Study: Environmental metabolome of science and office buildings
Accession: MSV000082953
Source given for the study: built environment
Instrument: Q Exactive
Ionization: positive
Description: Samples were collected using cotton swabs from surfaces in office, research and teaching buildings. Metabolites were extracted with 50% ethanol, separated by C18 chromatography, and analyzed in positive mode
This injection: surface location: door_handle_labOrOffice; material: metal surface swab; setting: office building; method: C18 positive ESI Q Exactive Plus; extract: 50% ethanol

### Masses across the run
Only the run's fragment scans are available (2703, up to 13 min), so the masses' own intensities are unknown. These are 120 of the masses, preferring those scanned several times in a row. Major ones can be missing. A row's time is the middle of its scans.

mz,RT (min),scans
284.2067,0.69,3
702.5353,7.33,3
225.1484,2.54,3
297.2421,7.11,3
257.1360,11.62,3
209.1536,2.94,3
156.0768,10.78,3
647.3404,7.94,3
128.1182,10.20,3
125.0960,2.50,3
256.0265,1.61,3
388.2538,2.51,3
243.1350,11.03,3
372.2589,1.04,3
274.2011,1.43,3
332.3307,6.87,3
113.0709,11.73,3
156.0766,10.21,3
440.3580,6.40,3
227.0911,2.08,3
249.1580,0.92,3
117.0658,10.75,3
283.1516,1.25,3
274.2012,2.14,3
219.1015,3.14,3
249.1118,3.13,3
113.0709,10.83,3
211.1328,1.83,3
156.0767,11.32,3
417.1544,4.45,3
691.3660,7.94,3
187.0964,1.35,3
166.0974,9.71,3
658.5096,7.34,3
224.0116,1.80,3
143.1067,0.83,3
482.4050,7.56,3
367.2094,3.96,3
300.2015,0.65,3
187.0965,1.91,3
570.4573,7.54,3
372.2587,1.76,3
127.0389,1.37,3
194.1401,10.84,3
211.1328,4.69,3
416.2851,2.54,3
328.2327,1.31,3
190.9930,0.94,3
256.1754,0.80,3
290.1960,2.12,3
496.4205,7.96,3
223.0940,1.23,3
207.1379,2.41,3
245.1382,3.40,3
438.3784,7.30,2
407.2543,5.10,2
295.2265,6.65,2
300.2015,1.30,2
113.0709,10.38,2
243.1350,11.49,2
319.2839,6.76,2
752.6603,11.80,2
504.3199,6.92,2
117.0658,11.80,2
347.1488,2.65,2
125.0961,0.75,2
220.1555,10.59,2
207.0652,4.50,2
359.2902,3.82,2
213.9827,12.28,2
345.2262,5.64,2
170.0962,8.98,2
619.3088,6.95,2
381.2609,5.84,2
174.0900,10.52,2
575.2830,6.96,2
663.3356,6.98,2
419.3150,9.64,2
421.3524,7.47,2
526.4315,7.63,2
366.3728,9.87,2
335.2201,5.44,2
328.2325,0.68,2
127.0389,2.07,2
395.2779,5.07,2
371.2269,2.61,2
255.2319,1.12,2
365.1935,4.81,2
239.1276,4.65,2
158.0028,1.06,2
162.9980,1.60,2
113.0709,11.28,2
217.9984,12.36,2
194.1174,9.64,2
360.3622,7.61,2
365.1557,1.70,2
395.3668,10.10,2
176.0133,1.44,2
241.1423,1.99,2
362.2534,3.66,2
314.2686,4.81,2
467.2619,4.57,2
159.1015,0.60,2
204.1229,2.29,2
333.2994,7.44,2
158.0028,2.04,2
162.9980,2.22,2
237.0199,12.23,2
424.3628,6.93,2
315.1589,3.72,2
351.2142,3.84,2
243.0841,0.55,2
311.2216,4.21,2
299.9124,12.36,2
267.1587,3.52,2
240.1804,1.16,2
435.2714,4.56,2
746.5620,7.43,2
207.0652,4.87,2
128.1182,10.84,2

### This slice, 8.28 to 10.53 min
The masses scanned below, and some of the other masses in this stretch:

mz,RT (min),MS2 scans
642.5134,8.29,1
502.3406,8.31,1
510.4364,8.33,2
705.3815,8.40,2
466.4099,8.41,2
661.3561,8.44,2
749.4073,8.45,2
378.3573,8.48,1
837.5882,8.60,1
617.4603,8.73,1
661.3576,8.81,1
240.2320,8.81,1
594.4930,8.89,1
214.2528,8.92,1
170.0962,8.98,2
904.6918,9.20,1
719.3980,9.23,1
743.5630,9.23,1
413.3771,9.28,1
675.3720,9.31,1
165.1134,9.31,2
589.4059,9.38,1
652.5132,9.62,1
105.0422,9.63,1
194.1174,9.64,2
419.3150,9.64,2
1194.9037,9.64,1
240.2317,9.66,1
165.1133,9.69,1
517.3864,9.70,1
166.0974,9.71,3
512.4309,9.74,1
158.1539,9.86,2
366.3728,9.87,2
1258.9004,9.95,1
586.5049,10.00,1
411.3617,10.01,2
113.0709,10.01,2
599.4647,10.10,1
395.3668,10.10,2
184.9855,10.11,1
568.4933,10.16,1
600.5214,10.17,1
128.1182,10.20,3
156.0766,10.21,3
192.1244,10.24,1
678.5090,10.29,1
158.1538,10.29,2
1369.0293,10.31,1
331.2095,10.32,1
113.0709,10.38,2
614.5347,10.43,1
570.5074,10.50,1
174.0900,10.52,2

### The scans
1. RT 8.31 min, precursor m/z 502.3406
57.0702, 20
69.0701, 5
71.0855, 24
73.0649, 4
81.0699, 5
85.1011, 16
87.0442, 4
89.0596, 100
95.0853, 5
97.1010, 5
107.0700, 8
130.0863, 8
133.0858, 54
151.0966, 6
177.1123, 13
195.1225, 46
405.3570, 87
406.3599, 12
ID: [M+NH4]+ of C23H48O8S; a weak lead is CCCCCCCCCCCCCCCOCCOCCOCCOCCOS(=O)(=O)O or something close to it. (p = 0.68).
Fragment ions:
- 57.0702 = C4H9+
- 69.0701 = C5H9+
- 71.0855 = C5H11+
- 73.0649 = C4H9O+
- 81.0699 = C6H9+
- 85.1011 = C6H13+
- 87.0442 = C4H7O2+
- 89.0596 = C4H9O2+
- 95.0853 = C7H11+
- 97.1010 = C7H13+
- 107.0700 = C4H11O3+
- 133.0858 = C6H13O3+
- 151.0966 = C6H15O4+
- 177.1123 = C8H17O4+
- 195.1225 = C8H19O5+
- 405.3570 = C23H49O5+ (H3NO3S lost)

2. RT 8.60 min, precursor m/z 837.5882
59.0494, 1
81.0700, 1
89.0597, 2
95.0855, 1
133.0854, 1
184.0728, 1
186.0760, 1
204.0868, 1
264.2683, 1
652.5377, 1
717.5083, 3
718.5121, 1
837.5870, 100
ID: Ion formula probably C42H86NaO14+. This ion alone may not settle the call.

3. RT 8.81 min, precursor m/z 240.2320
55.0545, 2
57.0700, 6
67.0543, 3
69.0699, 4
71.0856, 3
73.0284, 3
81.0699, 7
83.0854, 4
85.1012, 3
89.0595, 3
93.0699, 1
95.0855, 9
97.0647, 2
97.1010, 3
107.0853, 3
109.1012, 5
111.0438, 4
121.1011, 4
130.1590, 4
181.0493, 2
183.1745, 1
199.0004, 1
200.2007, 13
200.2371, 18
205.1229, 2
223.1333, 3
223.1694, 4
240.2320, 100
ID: Ion formula probably C15H30NO+. (p = 0.81).
Fragment ions:
- 55.0545 = C4H7+
- 57.0700 = C4H9+
- 67.0543 = C5H7+
- 69.0699 = C5H9+
- 71.0856 = C5H11+
- 81.0699 = C6H9+
- 83.0854 = C6H11+
- 85.1012 = C6H13+
- 93.0699 = C7H9+
- 95.0855 = C7H11+
- 97.0647 = C6H9O+
- 97.1010 = C7H13+
- 107.0853 = C8H11+
- 109.1012 = C8H13+
- 121.1011 = C9H13+
- 130.1590 = C8H20N+
- 183.1745 = C12H23O+ (C3H7N lost)
- 200.2007 = C12H26NO+ (C3H4 lost)
- 240.2320 = precursor

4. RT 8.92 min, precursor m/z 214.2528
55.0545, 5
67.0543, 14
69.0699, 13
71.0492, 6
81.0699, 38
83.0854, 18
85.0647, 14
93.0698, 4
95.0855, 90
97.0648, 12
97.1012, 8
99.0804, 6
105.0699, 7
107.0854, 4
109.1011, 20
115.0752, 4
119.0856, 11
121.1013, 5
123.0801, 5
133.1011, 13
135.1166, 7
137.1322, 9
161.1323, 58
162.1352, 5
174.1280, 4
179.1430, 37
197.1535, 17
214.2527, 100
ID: Ion formula probably C14H32N+.

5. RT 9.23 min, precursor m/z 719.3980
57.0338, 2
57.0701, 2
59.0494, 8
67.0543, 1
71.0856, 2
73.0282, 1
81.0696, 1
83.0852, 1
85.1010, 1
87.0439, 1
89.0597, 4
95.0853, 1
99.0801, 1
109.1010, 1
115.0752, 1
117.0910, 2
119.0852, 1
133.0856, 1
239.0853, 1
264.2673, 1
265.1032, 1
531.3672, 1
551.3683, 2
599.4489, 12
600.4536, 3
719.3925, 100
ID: Small ions: 133.0856 C6H13O3+, 119.0852 C9H11+, 117.0910 C6H13O2+, 109.1010 C8H13+, 99.0801 C6H11O+, 95.0853 C7H11+, 89.0597 C4H9O2+, 87.0439 C4H7O2+, 85.1010 C6H13+, 83.0852 C6H11+, 81.0696 C6H9+, 71.0856 C5H11+, 67.0543 C5H7+, 59.0494 C3H7O+, 57.0701 C4H9+, 57.0338 C3H5O+. Commonly read as 89.0597 (polyethylene glycol unit), though other structures fit.

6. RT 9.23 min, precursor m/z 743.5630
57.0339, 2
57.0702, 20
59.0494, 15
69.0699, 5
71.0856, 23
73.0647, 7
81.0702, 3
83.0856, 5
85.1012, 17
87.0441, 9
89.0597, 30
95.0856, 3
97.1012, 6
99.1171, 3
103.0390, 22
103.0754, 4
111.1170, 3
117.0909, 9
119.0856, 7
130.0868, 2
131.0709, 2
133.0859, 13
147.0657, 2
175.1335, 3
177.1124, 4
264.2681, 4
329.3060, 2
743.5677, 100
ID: Small ions: 133.0859 C6H13O3+, 119.0856 C9H11+, 117.0909 C6H13O2+, 111.1170 C8H15+, 103.0754 C5H11O2+, 103.0390 C4H7O3+, 99.1171 C7H15+, 97.1012 C7H13+, 95.0856 C7H11+, 89.0597 C4H9O2+, 87.0441 C4H7O2+, 85.1012 C6H13+, 83.0856 C6H11+, 81.0702 C6H9+, 73.0647 C4H9O+, 71.0856 C5H11+, 69.0699 C5H9+, 59.0494 C3H7O+, 57.0702 C4H9+, 57.0339 C3H5O+. Commonly read as 133.0859 (polyethylene glycol unit), 89.0597 (polyethylene glycol unit), though other structures fit.

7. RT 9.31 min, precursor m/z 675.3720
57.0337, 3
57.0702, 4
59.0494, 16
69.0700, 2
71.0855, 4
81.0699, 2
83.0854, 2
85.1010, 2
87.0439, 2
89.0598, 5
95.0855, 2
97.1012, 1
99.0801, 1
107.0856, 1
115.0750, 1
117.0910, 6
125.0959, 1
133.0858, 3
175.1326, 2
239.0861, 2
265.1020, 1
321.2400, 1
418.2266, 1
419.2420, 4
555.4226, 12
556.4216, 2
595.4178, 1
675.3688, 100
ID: Small ions: 133.0858 C6H13O3+, 117.0910 C6H13O2+, 107.0856 C8H11+, 97.1012 C7H13+, 95.0855 C7H11+, 89.0598 C4H9O2+, 87.0439 C4H7O2+, 85.1010 C6H13+, 83.0854 C6H11+, 81.0699 C6H9+, 71.0855 C5H11+, 69.0700 C5H9+, 59.0494 C3H7O+, 57.0702 C4H9+, 57.0337 C3H5O+. Commonly read as 133.0858 (polyethylene glycol unit), 89.0598 (polyethylene glycol unit), though other structures fit.

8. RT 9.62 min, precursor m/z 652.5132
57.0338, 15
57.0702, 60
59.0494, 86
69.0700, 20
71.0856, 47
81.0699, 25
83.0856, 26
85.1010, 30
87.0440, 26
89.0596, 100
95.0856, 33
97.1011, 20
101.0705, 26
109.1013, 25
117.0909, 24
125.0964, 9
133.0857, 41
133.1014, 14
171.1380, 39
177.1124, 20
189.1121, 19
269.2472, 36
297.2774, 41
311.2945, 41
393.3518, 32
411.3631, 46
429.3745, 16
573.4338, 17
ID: Small ions: 171.1380 C10H19O2+, 133.1014 C10H13+, 133.0857 C6H13O3+, 125.0964 C8H13O+, 117.0909 C6H13O2+, 109.1013 C8H13+, 101.0705 C4H9N2O+, 97.1011 C7H13+, 95.0856 C7H11+, 89.0596 C4H9O2+, 87.0440 C4H7O2+, 85.1010 C6H13+, 83.0856 C6H11+, 81.0699 C6H9+, 71.0856 C5H11+, 69.0700 C5H9+, 59.0494 C3H7O+, 57.0702 C4H9+, 57.0338 C3H5O+. Commonly read as 133.0857 (polyethylene glycol unit), 89.0596 (polyethylene glycol unit), though other structures fit.

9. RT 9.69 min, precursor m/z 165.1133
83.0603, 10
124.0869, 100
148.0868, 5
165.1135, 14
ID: The ion is C8H13N4+. A better scan would help confirm this. (p = 0.97).
Fragment ions:
- 83.0603 = C4H7N2+ (C4H6N2 lost)
- 124.0869 = C6H10N3+ (C2H3N lost)
- 148.0868 = C8H10N3+ (NH3 lost)
- 165.1135 = precursor

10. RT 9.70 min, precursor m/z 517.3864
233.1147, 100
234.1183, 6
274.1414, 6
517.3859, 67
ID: Likely formula C30H54O5 ([M+Na]+, ion C30H54NaO5+). (p = 0.87).
Fragment ions:
- 233.1147 = C12H18NaO3+
- 517.3859 = precursor

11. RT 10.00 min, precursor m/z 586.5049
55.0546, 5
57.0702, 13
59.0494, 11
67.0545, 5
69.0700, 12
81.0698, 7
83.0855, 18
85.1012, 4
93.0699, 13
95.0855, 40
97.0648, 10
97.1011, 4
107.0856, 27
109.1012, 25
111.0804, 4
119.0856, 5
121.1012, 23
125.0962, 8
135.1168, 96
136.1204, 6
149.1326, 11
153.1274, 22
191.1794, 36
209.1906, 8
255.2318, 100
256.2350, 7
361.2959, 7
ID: Tentative formulas, best first: C34H68NO6+, score 0.70. If right, neutral C34H64O6, [M+NH4]+. If C34H68NO6+: assigned product ions: 361.2959 C20H41O5+, 255.2318 C16H31O2+, 209.1906 C14H25O+, 191.1794 C14H23+, 153.1274 C10H17O+, 149.1326 C11H17+, 135.1168 C10H15+, 125.0962 C8H13O+, 121.1012 C9H13+, 119.0856 C9H11+, 111.0804 C7H11O+, 109.1012 C8H13+, 107.0856 C8H11+, 97.1011 C7H13+, 97.0648 C6H9O+, 95.0855 C7H11+, 93.0699 C7H9+, 85.1012 C6H13+, 83.0855 C6H11+, 81.0698 C6H9+, 69.0700 C5H9+, 67.0545 C5H7+, 59.0494 C3H7O+, 57.0702 C4H9+, 55.0546 C4H7+.

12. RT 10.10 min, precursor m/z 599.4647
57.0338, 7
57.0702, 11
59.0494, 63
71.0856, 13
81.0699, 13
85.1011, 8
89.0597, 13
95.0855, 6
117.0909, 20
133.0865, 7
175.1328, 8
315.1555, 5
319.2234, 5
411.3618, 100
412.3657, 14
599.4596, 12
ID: Ion formula probably C38H63O5+. A better scan would help confirm this. (p = 0.77).
Chance of each structure for C38H62O5 [M+H]+:
- 0.10 CCC(CCC(C)C1CCC2C3C(=O)C=C4CC(OC(=O)CCCCCCCC(=O)O)CCC4(C)C3CCC12C)C(C)C (in silico)
- 0.05 CCCCCCCCCCCCC=CC12C(=O)OC3(C)OC4(C)OC(=O)C(=CC1CCCCCCCCCCCC)C4C32
- 0.85 other
Fragment ions:
- 57.0338 = C3H5O+
- 57.0702 = C4H9+
- 59.0494 = C3H7O+
- 71.0856 = C5H11+
- 81.0699 = C6H9+
- 85.1011 = C6H13+
- 95.0855 = C7H11+
- 117.0909 = C6H13O2+
- 175.1328 = C9H19O3+
- 411.3618 = C29H47O+
- 599.4596 = precursor

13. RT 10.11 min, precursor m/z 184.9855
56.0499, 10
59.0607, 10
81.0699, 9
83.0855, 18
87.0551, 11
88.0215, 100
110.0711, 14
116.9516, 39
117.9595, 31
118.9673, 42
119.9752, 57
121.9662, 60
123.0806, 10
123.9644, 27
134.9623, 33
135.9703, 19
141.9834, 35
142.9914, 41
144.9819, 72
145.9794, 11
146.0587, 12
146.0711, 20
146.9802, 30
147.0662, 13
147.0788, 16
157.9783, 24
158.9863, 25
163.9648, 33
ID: No confident match or formula.

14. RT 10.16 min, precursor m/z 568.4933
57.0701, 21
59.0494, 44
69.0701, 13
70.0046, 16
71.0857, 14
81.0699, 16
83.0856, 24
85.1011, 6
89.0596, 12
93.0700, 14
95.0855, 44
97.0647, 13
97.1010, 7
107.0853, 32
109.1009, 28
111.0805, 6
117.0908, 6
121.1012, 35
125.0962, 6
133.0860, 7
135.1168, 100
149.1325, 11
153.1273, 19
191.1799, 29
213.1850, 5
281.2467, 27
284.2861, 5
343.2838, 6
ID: Ion formula probably C34H66NO5+.
Fragment ions:
- 57.0701 = C4H9+
- 59.0494 = C3H7O+
- 69.0701 = C5H9+
- 71.0857 = C5H11+
- 81.0699 = C6H9+
- 83.0856 = C6H11+
- 85.1011 = C6H13+
- 93.0700 = C7H9+
- 95.0855 = C7H11+
- 97.0647 = C6H9O+
- 97.1010 = C7H13+
- 107.0853 = C8H11+
- 109.1009 = C8H13+
- 111.0805 = C7H11O+
- 117.0908 = C6H13O2+
- 121.1012 = C9H13+
- 125.0962 = C8H13O+
- 135.1168 = C10H15+
- 149.1325 = C11H17+
- 153.1273 = C10H17O+
- 191.1799 = C14H23+
- 213.1850 = C13H25O2+
- 281.2467 = C18H33O2+
- 343.2838 = C20H39O4+

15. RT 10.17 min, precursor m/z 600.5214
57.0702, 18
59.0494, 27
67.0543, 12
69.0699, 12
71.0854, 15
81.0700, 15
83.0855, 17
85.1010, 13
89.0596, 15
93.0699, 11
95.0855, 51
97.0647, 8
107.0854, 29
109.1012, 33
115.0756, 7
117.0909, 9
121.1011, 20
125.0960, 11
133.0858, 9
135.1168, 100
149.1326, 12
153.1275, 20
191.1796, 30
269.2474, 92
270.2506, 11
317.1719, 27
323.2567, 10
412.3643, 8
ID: Tentative formulas, best first: C35H70NO6+, score 0.43. Small ions: 153.1275 C10H17O+, 149.1326 C11H17+, 135.1168 C10H15+, 133.0858 C6H13O3+, 125.0960 C8H13O+, 121.1011 C9H13+, 117.0909 C6H13O2+, 115.0756 C6H11O2+, 109.1012 C8H13+, 107.0854 C8H11+, 97.0647 C6H9O+, 95.0855 C7H11+, 93.0699 C7H9+, 89.0596 C4H9O2+, 85.1010 C6H13+, 83.0855 C6H11+, 81.0700 C6H9+, 71.0854 C5H11+, 69.0699 C5H9+, 67.0543 C5H7+, 59.0494 C3H7O+, 57.0702 C4H9+. Commonly read as 89.0596 (polyethylene glycol unit), though other structures fit.

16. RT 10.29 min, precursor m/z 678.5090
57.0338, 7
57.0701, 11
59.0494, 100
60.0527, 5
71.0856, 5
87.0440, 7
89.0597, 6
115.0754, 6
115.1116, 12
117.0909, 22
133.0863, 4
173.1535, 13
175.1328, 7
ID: Tentative formulas, best first: C43H68NO5+, score 0.58. If right, neutral C43H64O5, [M+NH4]+. If C43H68NO5+: peaks explained: 175.1328 C9H19O3+, 173.1535 C10H21O2+, 117.0909 C6H13O2+, 115.1116 C7H15O+, 115.0754 C6H11O2+, 87.0440 C4H7O2+, 71.0856 C5H11+, 59.0494 C3H7O+, 57.0701 C4H9+, 57.0338 C3H5O+.

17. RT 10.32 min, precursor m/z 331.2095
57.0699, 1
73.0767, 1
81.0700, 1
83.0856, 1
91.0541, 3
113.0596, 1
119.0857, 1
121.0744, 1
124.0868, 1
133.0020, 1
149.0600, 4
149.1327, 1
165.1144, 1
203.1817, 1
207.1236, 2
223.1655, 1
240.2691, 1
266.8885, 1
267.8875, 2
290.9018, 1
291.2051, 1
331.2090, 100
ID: Small ions: 149.1327 C11H17+, 124.0868 C6H10N3+, 119.0857 C9H11+, 113.0596 C6H9O2+, 91.0541 C7H7+, 83.0856 C6H11+, 81.0700 C6H9+, 57.0699 C4H9+. Commonly read as 91.0541 (benzyl or tropylium), though other structures fit.

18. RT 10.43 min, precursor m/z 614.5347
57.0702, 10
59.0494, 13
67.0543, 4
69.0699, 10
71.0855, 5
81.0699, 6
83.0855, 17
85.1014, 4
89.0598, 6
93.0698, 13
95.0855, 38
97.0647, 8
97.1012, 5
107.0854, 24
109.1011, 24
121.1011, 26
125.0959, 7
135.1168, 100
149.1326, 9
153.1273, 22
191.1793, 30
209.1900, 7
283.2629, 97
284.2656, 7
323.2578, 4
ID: Ion formula probably C36H72NO6+.
Fragment ions:
- 57.0702 = C4H9+
- 59.0494 = C3H7O+
- 67.0543 = C5H7+
- 69.0699 = C5H9+
- 71.0855 = C5H11+
- 81.0699 = C6H9+
- 83.0855 = C6H11+
- 85.1014 = C6H13+
- 93.0698 = C7H9+
- 95.0855 = C7H11+
- 97.0647 = C6H9O+
- 97.1012 = C7H13+
- 107.0854 = C8H11+
- 109.1011 = C8H13+
- 121.1011 = C9H13+
- 125.0959 = C8H13O+
- 135.1168 = C10H15+
- 149.1326 = C11H17+
- 153.1273 = C10H17O+
- 191.1793 = C14H23+
- 209.1900 = C14H25O+
- 283.2629 = C18H35O2+
- 323.2578 = C20H35O3+

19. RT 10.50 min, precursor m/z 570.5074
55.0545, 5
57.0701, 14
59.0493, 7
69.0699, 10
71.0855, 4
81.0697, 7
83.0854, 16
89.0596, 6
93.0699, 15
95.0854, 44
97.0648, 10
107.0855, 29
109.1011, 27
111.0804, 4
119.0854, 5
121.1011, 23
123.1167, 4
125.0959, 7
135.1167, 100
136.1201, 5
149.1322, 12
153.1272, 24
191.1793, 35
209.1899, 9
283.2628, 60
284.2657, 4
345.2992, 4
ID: Tentative formulas, best first: C34H68NO5+, score 0.58. If right, neutral C34H64O5, [M+NH4]+. If C34H68NO5+: fragments: 345.2992 C20H41O4+, 283.2628 C18H35O2+, 209.1899 C14H25O+, 191.1793 C14H23+, 153.1272 C10H17O+, 149.1322 C11H17+, 135.1167 C10H15+, 125.0959 C8H13O+, 123.1167 C9H15+, 121.1011 C9H13+, 119.0854 C9H11+, 111.0804 C7H11O+, 109.1011 C8H13+, 107.0855 C8H11+, 97.0648 C6H9O+, 95.0854 C7H11+, 93.0699 C7H9+, 83.0854 C6H11+, 81.0697 C6H9+, 71.0855 C5H11+, 69.0699 C5H9+, 59.0493 C3H7O+, 57.0701 C4H9+, 55.0545 C4H7+.

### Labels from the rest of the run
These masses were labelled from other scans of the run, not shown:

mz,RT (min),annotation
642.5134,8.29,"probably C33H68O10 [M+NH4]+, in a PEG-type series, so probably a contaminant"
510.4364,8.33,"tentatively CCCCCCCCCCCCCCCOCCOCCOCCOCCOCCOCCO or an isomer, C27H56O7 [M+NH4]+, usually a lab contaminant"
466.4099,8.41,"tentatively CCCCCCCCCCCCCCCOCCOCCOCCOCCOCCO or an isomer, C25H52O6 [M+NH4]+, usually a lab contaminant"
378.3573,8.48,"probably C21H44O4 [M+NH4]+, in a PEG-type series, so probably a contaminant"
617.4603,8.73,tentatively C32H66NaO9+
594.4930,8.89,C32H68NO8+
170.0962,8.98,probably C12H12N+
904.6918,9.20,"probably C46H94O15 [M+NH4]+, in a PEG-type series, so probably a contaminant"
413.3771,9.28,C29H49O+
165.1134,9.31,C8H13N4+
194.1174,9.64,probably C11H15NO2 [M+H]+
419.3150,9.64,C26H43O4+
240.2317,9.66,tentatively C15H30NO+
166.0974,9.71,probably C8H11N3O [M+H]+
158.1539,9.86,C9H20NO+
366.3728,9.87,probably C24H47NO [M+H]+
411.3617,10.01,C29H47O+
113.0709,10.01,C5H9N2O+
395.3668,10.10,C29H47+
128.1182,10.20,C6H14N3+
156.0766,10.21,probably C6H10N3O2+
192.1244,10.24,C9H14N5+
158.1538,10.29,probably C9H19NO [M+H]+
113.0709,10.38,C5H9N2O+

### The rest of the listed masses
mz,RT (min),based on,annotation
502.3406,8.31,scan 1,"tentatively CCCCCCCCCCCCCCCOCCOCCOCCOCCOS(=O)(=O)O or an isomer, C23H48O8S [M+NH4]+, usually a lab contaminant"
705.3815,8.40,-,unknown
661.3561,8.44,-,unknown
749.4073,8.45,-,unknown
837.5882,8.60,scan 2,tentatively C42H86NaO14+
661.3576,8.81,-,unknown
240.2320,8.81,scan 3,tentatively C15H30NO+
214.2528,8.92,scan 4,tentatively C14H32N+
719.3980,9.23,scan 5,unknown
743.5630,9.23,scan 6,unknown
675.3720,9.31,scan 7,unknown
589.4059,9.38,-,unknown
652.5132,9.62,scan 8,unknown
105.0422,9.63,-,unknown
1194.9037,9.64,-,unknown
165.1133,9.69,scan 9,probably C8H13N4+
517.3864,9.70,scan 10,probably C30H54O5 [M+Na]+
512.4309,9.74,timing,probably [M+NH4]+ of the molecule that gives 517.3864 (C30H54O5)
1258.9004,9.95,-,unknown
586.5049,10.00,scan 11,unknown
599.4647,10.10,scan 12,tentatively C38H63O5+
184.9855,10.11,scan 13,unknown
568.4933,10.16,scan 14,tentatively C34H66NO5+
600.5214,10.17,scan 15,unknown
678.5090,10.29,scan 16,unknown
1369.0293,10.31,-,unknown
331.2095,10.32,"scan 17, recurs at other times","unknown (perhaps background, or a peak's tail)"
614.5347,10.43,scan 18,tentatively C36H72NO6+
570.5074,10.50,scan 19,unknown
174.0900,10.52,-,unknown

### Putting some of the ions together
- At 9.70 min, 2 masses probably come from one molecule, C30H54O5: 517.3864 [M+Na]+ and 512.4309 [M+NH4]+.